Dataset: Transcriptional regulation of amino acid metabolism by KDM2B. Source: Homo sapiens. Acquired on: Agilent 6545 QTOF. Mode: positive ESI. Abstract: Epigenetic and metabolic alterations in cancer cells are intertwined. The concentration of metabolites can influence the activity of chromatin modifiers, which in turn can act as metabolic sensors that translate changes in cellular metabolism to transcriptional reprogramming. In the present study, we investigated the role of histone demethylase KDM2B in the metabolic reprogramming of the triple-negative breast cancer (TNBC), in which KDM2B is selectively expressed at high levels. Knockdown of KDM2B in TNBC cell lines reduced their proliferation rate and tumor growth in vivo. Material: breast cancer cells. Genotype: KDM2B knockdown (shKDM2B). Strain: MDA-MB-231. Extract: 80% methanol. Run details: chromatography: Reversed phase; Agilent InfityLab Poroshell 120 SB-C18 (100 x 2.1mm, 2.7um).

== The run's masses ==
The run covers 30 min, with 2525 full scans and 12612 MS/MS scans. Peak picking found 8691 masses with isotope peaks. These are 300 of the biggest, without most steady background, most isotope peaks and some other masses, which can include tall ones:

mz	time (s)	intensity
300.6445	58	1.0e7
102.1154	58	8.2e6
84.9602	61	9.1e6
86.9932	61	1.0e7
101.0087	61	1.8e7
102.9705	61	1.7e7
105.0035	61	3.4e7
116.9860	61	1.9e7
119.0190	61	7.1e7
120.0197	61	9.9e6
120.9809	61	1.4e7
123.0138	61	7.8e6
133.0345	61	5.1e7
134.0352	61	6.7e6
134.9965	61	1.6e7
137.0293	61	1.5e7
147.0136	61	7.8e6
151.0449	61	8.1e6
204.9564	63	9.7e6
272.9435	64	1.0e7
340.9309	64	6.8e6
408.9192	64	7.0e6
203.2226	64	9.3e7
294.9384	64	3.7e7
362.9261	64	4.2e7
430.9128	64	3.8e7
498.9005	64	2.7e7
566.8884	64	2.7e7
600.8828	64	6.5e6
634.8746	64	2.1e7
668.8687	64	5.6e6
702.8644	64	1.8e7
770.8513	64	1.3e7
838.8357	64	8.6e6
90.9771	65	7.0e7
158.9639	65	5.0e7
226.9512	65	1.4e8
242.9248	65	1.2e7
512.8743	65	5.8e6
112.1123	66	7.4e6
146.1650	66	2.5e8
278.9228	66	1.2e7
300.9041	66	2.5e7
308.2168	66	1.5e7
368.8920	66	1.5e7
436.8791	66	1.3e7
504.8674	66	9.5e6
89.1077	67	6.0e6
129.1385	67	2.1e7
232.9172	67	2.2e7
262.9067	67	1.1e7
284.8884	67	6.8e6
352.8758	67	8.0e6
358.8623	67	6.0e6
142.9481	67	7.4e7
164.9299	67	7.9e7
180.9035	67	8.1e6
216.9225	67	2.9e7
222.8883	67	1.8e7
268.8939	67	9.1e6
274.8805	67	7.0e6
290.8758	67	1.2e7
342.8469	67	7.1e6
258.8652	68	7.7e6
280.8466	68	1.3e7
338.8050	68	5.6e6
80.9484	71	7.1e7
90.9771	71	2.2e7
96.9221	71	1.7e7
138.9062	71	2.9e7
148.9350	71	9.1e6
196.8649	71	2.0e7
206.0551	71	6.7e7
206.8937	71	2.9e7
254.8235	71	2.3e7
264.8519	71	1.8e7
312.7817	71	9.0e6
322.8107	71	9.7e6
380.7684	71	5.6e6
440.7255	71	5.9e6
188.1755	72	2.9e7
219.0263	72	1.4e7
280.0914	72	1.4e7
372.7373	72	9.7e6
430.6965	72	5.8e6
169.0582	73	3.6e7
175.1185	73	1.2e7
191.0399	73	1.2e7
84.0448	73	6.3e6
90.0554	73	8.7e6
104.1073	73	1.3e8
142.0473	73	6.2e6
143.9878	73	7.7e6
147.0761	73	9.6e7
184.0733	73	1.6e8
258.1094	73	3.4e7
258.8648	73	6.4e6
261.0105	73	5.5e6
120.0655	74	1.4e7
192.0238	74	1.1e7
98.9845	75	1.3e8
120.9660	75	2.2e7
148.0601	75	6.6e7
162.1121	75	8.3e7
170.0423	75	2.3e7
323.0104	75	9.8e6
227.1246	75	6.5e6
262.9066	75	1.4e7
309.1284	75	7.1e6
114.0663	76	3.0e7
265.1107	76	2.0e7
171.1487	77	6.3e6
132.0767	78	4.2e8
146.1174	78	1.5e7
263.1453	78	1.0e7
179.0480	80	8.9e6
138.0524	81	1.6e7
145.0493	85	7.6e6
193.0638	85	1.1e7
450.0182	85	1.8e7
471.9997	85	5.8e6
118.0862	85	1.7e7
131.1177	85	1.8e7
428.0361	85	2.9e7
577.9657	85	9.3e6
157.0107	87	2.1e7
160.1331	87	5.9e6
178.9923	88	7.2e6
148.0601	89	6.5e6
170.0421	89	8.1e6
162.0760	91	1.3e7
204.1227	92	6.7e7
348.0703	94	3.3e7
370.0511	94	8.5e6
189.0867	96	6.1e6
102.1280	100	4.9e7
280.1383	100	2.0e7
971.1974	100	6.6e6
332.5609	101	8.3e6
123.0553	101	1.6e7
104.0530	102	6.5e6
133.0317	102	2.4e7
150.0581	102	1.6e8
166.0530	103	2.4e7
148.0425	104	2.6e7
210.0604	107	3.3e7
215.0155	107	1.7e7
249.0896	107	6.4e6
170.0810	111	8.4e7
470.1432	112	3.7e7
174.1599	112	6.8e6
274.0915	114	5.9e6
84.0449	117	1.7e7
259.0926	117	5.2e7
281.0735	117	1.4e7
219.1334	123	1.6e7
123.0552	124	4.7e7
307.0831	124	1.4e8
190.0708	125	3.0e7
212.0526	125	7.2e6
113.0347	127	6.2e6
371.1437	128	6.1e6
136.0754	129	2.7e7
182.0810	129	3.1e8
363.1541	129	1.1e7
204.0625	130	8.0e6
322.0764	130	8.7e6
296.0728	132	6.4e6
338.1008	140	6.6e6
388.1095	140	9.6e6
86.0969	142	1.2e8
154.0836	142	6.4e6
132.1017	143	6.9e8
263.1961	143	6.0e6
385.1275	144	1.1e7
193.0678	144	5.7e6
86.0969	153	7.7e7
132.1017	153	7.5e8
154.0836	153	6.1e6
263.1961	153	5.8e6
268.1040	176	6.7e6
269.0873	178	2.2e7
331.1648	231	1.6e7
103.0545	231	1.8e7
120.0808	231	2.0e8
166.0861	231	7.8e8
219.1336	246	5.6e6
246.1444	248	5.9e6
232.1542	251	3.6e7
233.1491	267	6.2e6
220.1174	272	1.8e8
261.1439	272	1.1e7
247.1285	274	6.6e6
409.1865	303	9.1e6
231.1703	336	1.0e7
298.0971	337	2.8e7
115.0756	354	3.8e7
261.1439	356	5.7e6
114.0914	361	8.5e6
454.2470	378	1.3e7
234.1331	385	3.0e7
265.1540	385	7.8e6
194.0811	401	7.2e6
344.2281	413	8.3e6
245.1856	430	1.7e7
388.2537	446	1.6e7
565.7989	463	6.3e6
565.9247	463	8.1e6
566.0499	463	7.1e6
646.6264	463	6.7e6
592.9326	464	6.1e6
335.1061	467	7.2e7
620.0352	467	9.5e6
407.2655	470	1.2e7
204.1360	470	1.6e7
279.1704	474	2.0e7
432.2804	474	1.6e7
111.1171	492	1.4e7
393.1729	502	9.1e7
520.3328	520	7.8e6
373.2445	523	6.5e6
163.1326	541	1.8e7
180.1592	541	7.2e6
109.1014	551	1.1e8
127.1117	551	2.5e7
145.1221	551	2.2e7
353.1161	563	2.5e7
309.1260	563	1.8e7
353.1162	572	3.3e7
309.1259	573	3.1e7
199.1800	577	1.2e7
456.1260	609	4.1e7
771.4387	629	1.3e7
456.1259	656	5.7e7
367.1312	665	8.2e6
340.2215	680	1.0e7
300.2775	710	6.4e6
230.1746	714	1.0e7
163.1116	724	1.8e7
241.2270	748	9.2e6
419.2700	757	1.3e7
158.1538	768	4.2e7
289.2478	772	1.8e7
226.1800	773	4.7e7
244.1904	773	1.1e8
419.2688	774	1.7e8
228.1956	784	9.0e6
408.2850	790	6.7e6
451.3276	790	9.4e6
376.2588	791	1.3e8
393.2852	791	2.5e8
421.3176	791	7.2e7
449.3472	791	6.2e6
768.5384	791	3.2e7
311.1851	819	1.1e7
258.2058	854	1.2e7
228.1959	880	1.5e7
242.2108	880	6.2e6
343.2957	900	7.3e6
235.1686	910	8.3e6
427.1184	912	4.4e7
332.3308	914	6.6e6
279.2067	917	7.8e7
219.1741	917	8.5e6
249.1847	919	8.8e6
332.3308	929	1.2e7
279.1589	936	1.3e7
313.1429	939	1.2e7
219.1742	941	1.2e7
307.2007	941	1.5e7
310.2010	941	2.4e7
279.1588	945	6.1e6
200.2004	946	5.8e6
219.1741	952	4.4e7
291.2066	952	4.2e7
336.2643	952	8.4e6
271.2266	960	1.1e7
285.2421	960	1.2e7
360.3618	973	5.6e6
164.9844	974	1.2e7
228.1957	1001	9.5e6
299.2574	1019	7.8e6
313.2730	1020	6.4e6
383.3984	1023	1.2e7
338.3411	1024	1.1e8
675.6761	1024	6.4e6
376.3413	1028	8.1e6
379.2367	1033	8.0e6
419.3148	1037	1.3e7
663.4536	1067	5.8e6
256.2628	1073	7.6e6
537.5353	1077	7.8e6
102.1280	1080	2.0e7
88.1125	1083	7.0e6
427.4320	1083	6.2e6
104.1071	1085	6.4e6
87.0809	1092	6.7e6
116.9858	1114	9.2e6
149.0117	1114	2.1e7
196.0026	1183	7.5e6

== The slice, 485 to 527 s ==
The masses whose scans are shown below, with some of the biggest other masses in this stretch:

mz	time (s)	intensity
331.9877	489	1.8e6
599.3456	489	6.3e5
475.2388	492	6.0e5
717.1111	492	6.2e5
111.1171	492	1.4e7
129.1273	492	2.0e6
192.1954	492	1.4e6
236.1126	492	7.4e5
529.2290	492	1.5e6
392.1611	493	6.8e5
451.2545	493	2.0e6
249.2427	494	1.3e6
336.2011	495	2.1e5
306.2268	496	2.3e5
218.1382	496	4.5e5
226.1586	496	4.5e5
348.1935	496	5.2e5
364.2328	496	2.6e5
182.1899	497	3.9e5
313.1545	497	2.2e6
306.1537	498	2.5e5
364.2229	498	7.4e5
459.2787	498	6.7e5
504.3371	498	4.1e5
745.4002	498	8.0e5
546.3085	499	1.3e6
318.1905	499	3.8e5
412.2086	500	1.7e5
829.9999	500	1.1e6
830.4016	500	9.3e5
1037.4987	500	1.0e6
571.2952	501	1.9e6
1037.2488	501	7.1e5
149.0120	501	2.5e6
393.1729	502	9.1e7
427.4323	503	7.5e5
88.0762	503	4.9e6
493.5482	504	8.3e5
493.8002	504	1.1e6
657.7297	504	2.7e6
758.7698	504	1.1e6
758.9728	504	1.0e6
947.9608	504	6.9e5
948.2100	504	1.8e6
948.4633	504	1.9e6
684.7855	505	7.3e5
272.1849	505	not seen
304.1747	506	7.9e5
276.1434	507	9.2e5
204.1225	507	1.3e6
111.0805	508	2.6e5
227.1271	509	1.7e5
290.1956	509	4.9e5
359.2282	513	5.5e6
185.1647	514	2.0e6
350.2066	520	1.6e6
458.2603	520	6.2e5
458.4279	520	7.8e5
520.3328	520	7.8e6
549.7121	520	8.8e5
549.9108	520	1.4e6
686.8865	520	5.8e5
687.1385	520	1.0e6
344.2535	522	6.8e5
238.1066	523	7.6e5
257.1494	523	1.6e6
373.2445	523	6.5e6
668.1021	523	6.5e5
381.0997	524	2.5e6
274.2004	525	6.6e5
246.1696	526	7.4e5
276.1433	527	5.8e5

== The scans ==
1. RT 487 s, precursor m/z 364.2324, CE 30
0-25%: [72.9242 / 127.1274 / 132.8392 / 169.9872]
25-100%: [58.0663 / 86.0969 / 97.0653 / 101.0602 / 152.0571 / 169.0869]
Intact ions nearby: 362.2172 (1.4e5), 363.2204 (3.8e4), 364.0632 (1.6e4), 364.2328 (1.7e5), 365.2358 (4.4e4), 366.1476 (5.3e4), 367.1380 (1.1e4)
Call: Fragments with one fitting formula: 101.0602 C5H9O2+, 97.0653 C6H9O+, 86.0969 C5H12N+. Possible markers: 86.0969 (leucine or isoleucine immonium).

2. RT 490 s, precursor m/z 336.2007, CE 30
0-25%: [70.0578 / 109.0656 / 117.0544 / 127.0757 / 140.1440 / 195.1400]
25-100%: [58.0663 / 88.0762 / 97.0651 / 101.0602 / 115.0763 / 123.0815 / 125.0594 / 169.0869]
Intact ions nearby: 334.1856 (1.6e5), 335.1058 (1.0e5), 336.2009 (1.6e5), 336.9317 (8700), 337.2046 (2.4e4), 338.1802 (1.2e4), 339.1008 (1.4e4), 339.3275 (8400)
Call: The ion is C15H30NO7+.
Annotated peaks: 97.0651: C6H9O+; 101.0602: C5H9O2+; 109.0656: C7H9O+; 115.0763: C6H11O2+; 117.0544: C5H9O3+; 123.0815: C8H11O+; 125.0594: C7H9O2+; 127.0757: C7H11O2+; 169.0869: C9H13O3+

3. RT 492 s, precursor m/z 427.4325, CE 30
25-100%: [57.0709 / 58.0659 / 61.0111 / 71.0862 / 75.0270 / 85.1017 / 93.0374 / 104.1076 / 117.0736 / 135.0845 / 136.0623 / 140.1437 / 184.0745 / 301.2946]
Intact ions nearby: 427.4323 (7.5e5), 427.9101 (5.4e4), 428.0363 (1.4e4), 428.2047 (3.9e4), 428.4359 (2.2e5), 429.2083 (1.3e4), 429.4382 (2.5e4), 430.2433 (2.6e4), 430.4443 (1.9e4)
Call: Fragments with one fitting formula: 140.1437 C9H18N+, 136.0623 C5H6N5+, 104.1076 C5H14NO+, 85.1017 C6H13+, 71.0862 C5H11+. Possible markers: 136.0623 (protonated adenine), 104.1076 (choline).

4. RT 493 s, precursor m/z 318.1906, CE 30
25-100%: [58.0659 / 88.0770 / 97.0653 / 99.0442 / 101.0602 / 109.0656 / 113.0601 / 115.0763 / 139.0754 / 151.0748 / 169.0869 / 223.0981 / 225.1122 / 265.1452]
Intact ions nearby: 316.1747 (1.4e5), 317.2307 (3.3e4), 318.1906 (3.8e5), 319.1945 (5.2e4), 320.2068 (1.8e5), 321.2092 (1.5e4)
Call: Ion formula probably C15H28NO6+.
Annotated peaks: 58.0659: C3H8N+; 88.0770: C4H10NO+; 97.0653: C6H9O+; 99.0442: C5H7O2+; 101.0602: C5H9O2+; 109.0656: C7H9O+; 113.0601: C6H9O2+; 115.0763: C6H11O2+; 139.0754: C8H11O2+; 169.0869: C9H13O3+; 223.0981: C12H15O4+; 225.1122: C12H17O4+; 265.1452: C15H21O4+ (loss of 2 H2O + NH3)

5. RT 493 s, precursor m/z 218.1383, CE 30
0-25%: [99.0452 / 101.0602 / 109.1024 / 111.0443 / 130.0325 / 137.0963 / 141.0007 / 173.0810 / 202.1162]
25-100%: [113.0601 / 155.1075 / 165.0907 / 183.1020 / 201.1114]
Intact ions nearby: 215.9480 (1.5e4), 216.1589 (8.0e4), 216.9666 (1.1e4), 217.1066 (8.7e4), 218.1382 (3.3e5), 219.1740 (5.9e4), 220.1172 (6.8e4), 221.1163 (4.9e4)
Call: Likely formula C10H16O4 ([M+NH4]+, ion C10H20NO4+).
Annotated peaks: 99.0452: C5H7O2+; 101.0602: C5H9O2+; 109.1024: C8H13+; 111.0443: C6H7O2+; 113.0601: C6H9O2+; 137.0963: C9H13O+; 155.1075: C9H15O2+ (loss of CH5NO2); 165.0907: C10H13O2+ (loss of 2 H2O + NH3); 173.0810: C8H13O4+ (loss of C2H7N); 183.1020: C10H15O3+ (loss of H2O + NH3)
Structure candidates for C10H16O4 [M+NH4]+, most likely first: Camphoric acid, CC1(C(=O)O)CCC(C(=O)O)C1(C)C 0.37; 5,7-dioxodecanoic acid, CCCC(=O)CC(=O)CCCC(=O)O 0.05; 2-[1-(carboxymethyl)cyclohexyl]acetic acid, O=C(O)CC1(CC(=O)O)CCCCC1 0.03; none of these 0.55

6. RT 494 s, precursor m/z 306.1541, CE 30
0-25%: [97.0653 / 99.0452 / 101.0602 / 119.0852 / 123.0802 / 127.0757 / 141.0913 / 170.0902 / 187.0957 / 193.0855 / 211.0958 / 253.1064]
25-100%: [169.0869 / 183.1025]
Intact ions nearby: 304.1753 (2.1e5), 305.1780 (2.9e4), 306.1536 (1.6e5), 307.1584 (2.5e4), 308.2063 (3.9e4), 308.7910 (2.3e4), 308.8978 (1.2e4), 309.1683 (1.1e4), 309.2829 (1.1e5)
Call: Likely formula C13H20O7 ([M+NH4]+, ion C13H24NO7+).
Annotated peaks: 97.0653: C6H9O+; 99.0452: C5H7O2+; 101.0602: C5H9O2+; 119.0852: C9H11+; 123.0802: C8H11O+; 127.0757: C7H11O2+; 141.0913: C8H13O2+; 169.0869: C9H13O3+; 183.1025: C10H15O3+

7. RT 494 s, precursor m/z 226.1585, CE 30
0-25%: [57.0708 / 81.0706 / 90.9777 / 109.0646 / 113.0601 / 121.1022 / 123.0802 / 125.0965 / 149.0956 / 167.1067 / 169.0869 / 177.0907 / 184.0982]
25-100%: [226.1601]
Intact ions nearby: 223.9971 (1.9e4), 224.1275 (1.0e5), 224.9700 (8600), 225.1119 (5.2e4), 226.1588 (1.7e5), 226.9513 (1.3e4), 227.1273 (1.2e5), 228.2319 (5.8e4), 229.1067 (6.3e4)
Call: Ion formula probably C16H20N+. A better scan would help confirm this.

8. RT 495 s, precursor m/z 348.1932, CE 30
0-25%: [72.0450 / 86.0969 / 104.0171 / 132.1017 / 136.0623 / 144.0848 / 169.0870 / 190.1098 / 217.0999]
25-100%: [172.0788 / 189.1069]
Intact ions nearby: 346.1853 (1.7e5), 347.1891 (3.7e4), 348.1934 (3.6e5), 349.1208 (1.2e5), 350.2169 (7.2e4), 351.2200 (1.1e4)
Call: Fragments with one fitting formula: 169.0870 C9H13O3+, 136.0623 C5H6N5+, 86.0969 C5H12N+, 72.0450 C3H6NO+. Possible markers: 86.0969 (leucine or isoleucine immonium).

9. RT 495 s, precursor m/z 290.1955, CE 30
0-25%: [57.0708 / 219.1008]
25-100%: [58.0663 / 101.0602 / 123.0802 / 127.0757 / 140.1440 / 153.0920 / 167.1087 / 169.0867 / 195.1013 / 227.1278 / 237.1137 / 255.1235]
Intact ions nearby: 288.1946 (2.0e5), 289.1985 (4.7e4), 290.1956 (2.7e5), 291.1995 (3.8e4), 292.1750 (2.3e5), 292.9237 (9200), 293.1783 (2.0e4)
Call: Ion formula probably C14H28NO5+.
Annotated peaks: 57.0708: C4H9+; 101.0602: C5H9O2+; 123.0802: C8H11O+; 127.0757: C7H11O2+; 153.0920: C9H13O2+; 227.1278: C12H19O4+

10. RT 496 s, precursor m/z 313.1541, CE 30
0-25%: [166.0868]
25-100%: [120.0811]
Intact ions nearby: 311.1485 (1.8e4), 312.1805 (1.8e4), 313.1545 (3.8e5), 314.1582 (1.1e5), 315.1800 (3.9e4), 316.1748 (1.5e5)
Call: [M+H]+ of C18H20N2O3: Phe-Phe, NC(Cc1ccccc1)C(=O)NC(Cc1ccccc1)C(=O)O, or an isomer much like it.
Annotated peaks: 120.0811: C8H10N+; 166.0868: C9H12NO2+

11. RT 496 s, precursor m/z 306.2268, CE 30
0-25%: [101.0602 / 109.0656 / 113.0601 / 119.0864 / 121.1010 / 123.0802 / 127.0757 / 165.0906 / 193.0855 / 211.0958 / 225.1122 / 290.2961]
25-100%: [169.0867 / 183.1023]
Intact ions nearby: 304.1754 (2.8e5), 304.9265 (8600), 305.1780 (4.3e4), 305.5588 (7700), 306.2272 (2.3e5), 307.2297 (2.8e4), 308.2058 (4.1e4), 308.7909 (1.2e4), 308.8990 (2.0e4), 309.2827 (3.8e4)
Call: Fragments with one fitting formula: 119.0864 C9H11+, 101.0602 C5H9O2+. Ranked ion formulas (unconfirmed): C15H32NO5+, score 0.22.

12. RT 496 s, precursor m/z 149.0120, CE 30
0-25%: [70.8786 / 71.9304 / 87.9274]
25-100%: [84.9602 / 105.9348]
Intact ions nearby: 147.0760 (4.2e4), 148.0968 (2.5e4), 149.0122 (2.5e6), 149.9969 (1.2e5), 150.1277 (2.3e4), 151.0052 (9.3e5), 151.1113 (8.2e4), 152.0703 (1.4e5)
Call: Reads as inorganic or metal-containing ion.

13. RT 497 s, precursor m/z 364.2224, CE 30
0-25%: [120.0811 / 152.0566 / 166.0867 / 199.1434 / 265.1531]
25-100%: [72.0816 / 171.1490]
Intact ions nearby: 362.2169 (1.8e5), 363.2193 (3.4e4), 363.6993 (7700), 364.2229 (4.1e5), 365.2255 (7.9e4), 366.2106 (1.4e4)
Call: Ion formula probably C19H30N3O4+. This spectrum alone may not be enough to confirm it.
Annotated peaks: 72.0816: C4H10N+; 120.0811: C8H10N+; 166.0867: C9H12NO2+; 171.1490: C9H19N2O+

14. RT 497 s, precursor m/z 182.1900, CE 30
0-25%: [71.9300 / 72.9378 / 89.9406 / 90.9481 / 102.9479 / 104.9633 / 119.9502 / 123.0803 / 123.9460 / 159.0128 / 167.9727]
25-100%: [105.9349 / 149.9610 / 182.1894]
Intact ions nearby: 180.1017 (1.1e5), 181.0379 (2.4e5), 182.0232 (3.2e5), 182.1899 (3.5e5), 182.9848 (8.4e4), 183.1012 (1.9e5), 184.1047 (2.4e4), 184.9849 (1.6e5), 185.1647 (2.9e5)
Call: Not annotated. The spectrum may be mixed.

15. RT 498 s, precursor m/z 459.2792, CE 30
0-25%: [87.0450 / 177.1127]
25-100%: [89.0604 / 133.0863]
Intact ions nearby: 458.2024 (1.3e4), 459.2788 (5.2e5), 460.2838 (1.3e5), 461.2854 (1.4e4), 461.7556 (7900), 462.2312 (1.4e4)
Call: [M+H]+ of C20H42O11: decaethylene glycol, OCCOCCOCCOCCOCCOCCOCCOCCOCCOCCO.
Annotated peaks: 87.0450: C4H7O2+; 89.0604: C4H9O2+ from *CCOCCO; 133.0863: C6H13O3+ from *CCOCCOCCO; 177.1127: C8H17O4+ from *CCOCCOCCOCCO
Structure candidates for C20H42O11 [M+H]+, most likely first: decaethylene glycol, OCCOCCOCCOCCOCCOCCOCCOCCOCCOCCO 0.92; none of these 0.08

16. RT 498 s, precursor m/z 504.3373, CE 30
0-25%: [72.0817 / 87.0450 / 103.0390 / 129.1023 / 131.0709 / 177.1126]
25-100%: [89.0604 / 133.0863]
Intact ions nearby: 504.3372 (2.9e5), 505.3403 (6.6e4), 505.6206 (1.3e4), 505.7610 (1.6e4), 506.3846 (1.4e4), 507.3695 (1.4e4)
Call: Tentatively CCOCCOCCOCCOCCOCCOCCOCCOCCOCCOCCO (C22H46O11, [M+NH4]+).
Annotated peaks: 87.0450: C4H7O2+; 89.0604: C4H9O2+; 103.0390: C4H7O3+; 131.0709: C6H11O3+; 133.0863: C6H13O3+; 177.1126: C8H17O4+
Structure candidates for C22H46O11 [M+NH4]+, most likely first: CCOCCOCCOCCOCCOCCOCCOCCOCCOCCOCCO 0.61; OCCOCCOCCOCCOCCCCOCCOCCOCCOCCOCCO 0.03; none of these 0.36

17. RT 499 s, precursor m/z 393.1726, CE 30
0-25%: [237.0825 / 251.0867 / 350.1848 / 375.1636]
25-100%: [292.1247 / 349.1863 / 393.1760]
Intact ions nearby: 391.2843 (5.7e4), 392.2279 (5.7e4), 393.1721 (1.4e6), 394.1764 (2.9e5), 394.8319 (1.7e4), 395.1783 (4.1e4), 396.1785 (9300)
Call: [M+H]+ of Sparfloxacin (C19H22F2N4O3); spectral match. CC1CN(c2c(F)c(N)c3c(=O)c(C(=O)O)cn(C4CC4)c3c2F)CC(C)N1.
Annotated peaks: 251.0867: C17H12FO+; 292.1247: C18H15FN3+; 375.1636: C19H21F2N4O2+ (loss of H2O); 393.1760: C19H23F2N4O3+ (precursor)

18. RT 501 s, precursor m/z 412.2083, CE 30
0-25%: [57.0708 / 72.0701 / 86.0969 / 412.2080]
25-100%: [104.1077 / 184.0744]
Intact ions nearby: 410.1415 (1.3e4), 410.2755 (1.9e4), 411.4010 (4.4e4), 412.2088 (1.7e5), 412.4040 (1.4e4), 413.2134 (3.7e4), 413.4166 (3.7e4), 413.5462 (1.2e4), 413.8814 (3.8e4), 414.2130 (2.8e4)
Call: A weak lead: LPC 9:1;O, C17H34NO8P, [M+H]+.
Annotated peaks: 57.0708: C4H9+; 86.0969: C5H12N+; 104.1077: C5H14NO+; 184.0744: C5H15NO4P+; 412.2080: C17H35NO8P+ (precursor)

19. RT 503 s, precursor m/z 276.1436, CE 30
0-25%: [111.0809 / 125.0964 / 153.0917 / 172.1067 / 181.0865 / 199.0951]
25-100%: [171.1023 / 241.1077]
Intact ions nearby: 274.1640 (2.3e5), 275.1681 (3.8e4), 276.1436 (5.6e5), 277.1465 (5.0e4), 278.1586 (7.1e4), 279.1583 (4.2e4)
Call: Likely formula C12H18O6 ([M+NH4]+, ion C12H22NO6+).
Annotated peaks: 111.0809: C7H11O+; 125.0964: C8H13O+; 153.0917: C9H13O2+; 171.1023: C9H15O3+; 181.0865: C10H13O3+; 241.1077: C12H17O5+ (loss of H2O + NH3)

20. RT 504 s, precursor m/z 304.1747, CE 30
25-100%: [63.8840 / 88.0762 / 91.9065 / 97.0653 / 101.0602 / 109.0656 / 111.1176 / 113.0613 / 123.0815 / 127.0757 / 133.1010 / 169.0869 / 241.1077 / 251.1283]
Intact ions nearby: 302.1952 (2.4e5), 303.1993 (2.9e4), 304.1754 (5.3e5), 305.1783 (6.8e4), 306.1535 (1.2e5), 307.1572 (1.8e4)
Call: The ion is C14H26NO6+.
Annotated peaks: 97.0653: C6H9O+; 101.0602: C5H9O2+; 109.0656: C7H9O+; 111.1176: C8H15+; 123.0815: C8H11O+; 127.0757: C7H11O2+; 133.1010: C10H13+; 169.0869: C9H13O3+; 241.1077: C12H17O5+; 251.1283: C14H19O4+ (loss of 2 H2O + NH3)

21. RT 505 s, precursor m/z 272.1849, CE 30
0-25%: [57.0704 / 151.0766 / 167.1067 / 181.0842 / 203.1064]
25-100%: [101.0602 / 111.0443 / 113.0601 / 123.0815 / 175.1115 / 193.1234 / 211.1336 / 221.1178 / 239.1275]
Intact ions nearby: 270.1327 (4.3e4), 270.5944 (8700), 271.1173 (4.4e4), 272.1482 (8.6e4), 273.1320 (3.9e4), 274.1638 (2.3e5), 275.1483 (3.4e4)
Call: Ion formula probably C14H26NO4+. This ion alone may not settle the call.
Annotated peaks: 57.0704: C4H9+; 101.0602: C5H9O2+; 111.0443: C6H7O2+; 113.0601: C6H9O2+; 123.0815: C8H11O+; 167.1067: C10H15O2+; 175.1115: C12H15O+; 193.1234: C12H17O2+; 211.1336: C12H19O3+ (loss of C2H7NO)

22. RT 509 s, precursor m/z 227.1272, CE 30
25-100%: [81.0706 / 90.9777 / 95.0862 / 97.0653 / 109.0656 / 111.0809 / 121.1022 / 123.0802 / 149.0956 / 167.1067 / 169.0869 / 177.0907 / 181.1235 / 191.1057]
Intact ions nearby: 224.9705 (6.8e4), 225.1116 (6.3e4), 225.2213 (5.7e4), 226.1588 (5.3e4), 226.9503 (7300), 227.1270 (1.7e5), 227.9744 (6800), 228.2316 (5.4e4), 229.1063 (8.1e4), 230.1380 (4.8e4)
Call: Likely formula C12H18O4 ([M+H]+, ion C12H19O4+).
Annotated peaks: 81.0706: C6H9+; 95.0862: C7H11+; 97.0653: C6H9O+; 109.0656: C7H9O+; 111.0809: C7H11O+; 121.1022: C9H13+; 123.0802: C8H11O+; 167.1067: C10H15O2+ (loss of C2H4O2); 169.0869: C9H13O3+ (loss of C3H6O); 177.0907: C11H13O2+; 181.1235: C11H17O2+ (loss of CH2O2)

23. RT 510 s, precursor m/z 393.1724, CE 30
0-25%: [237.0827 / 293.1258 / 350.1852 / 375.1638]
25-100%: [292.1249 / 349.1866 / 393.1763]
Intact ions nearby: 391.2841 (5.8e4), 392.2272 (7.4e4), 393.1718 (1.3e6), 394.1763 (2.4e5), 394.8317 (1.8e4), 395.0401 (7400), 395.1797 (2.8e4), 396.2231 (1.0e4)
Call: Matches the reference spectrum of Sparfloxacin. Formula C19H22F2N4O3, ion [M+H]+, structure C1(C)CN(c2c(F)c(N)c3c(=O)c(C(=O)O)cn(C4CC4)c3c2F)CC(C)N1.
Annotated peaks: 292.1249: C18H15FN3+; 375.1638: C19H21F2N4O2+ (loss of H2O); 393.1763: C19H23F2N4O3+ (precursor)

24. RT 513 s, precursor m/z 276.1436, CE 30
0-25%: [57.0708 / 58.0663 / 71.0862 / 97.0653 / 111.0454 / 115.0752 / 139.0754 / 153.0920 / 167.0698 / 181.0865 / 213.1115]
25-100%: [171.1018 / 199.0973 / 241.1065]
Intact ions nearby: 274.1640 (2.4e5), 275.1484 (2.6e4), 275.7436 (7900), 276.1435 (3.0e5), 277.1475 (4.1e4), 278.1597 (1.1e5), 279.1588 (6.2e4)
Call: Likely formula C12H18O6 ([M+NH4]+, ion C12H22NO6+).
Annotated peaks: 57.0708: C4H9+; 71.0862: C5H11+; 97.0653: C6H9O+; 111.0454: C6H7O2+; 115.0752: C6H11O2+; 139.0754: C8H11O2+; 153.0920: C9H13O2+; 171.1018: C9H15O3+; 181.0865: C10H13O3+; 199.0973: C10H15O4+ (loss of C2H7NO2)

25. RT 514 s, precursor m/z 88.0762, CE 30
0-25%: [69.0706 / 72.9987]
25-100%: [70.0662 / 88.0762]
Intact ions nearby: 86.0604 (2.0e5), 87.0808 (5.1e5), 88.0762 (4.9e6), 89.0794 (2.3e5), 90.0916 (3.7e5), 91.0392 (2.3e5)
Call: The ion is C4H10NO+.
Annotated peaks: 70.0662: C4H8N+ (loss of H2O); 88.0762: C4H10NO+ (precursor)
Structure candidates, most likely first: Diethanolamine, OCCNCCO as [M+H-H2O]+ 0.28; 1,2-dimethylaziridin-2-ol, CN1CC1(C)O as [M+H]+ 0.05; 2-(1-Aziridinyl)ethanol, OCCN1CC1 as [M+H]+ 0.04; none of these 0.63

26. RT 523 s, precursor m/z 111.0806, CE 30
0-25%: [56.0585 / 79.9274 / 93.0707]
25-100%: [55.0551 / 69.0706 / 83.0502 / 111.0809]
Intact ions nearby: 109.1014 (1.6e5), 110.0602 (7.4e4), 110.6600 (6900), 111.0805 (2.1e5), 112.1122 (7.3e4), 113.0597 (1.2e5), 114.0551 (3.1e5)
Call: The ion is C7H11O+. Possibly formed in the source.
Annotated peaks: 55.0551: C4H7+ (loss of C3H4O); 69.0706: C5H9+ (loss of C2H2O); 83.0502: C5H7O+ (loss of C2H4); 93.0707: C7H9+ (loss of H2O); 111.0809: C7H11O+ (precursor)

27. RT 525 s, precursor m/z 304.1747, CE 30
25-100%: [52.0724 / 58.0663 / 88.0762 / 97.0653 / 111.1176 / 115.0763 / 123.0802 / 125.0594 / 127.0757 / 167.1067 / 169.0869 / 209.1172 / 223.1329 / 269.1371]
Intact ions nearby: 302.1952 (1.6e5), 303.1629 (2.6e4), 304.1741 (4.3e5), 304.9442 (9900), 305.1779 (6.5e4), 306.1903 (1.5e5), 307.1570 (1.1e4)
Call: The ion is C14H26NO6+.
Annotated peaks: 97.0653: C6H9O+; 111.1176: C8H15+; 115.0763: C6H11O2+; 123.0802: C8H11O+; 125.0594: C7H9O2+; 127.0757: C7H11O2+; 167.1067: C10H15O2+; 169.0869: C9H13O3+; 209.1172: C12H17O3+; 223.1329: C13H19O3+

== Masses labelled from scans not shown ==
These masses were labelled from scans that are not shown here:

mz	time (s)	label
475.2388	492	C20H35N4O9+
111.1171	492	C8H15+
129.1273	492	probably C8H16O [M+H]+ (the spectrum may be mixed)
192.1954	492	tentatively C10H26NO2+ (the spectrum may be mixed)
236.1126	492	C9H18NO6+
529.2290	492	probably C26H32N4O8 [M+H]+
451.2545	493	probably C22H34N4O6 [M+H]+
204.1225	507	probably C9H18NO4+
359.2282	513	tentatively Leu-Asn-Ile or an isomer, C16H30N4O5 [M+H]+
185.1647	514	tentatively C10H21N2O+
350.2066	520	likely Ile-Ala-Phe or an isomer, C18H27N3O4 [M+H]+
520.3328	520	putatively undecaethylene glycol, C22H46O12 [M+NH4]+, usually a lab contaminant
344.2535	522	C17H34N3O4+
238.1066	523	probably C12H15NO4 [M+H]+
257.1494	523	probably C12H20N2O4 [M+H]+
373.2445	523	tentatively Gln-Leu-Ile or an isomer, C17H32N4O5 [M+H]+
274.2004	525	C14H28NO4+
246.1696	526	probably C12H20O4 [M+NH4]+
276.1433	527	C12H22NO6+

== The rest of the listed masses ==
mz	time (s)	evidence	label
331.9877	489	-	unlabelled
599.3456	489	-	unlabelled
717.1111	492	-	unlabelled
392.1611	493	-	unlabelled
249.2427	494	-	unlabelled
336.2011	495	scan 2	C15H30NO7+
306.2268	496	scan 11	unlabelled
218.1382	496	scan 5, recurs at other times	probably C10H16O4 [M+NH4]+ (perhaps background, or a peak's tail)
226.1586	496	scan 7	tentatively C16H20N+
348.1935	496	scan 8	unlabelled
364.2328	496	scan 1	unlabelled
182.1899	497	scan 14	unlabelled
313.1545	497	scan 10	Phe-Phe or an isomer, C18H20N2O3 [M+H]+
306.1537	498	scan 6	probably C13H20O7 [M+NH4]+
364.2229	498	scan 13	tentatively C19H30N3O4+
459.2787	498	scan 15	decaethylene glycol, C20H42O11 [M+H]+, usually a lab contaminant
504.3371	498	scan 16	tentatively CCOCCOCCOCCOCCOCCOCCOCCOCCOCCOCCO, C22H46O11 [M+NH4]+, usually a lab contaminant
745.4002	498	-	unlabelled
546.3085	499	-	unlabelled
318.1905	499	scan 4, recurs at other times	tentatively C15H28NO6+ (perhaps background, or a peak's tail)
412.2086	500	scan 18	tentatively LPC 9:1;O, C17H34NO8P [M+H]+
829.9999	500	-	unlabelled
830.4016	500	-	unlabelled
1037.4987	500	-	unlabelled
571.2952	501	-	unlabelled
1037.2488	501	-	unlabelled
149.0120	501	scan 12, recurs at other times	probably an inorganic or metal-containing ion (perhaps background, or a peak's tail)
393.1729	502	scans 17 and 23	putatively Sparfloxacin, C19H22F2N4O3 [M+H]+
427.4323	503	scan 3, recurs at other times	unlabelled (perhaps background, or a peak's tail)
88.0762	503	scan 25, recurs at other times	C4H10NO+ (perhaps background, or a peak's tail)
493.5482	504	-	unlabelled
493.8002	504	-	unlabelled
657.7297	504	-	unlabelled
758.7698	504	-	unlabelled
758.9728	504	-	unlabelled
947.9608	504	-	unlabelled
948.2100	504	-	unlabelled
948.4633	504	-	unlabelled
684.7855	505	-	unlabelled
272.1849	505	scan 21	tentatively C14H26NO4+ (not in the survey scan, so doubtful)
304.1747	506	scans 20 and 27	C14H26NO6+
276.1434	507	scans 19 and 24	probably C12H18O6 [M+NH4]+
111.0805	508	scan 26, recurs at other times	C7H11O+ (perhaps background, or a peak's tail)
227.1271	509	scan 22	probably C12H18O4 [M+H]+
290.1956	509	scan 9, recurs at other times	tentatively C14H28NO5+ (perhaps background, or a peak's tail)
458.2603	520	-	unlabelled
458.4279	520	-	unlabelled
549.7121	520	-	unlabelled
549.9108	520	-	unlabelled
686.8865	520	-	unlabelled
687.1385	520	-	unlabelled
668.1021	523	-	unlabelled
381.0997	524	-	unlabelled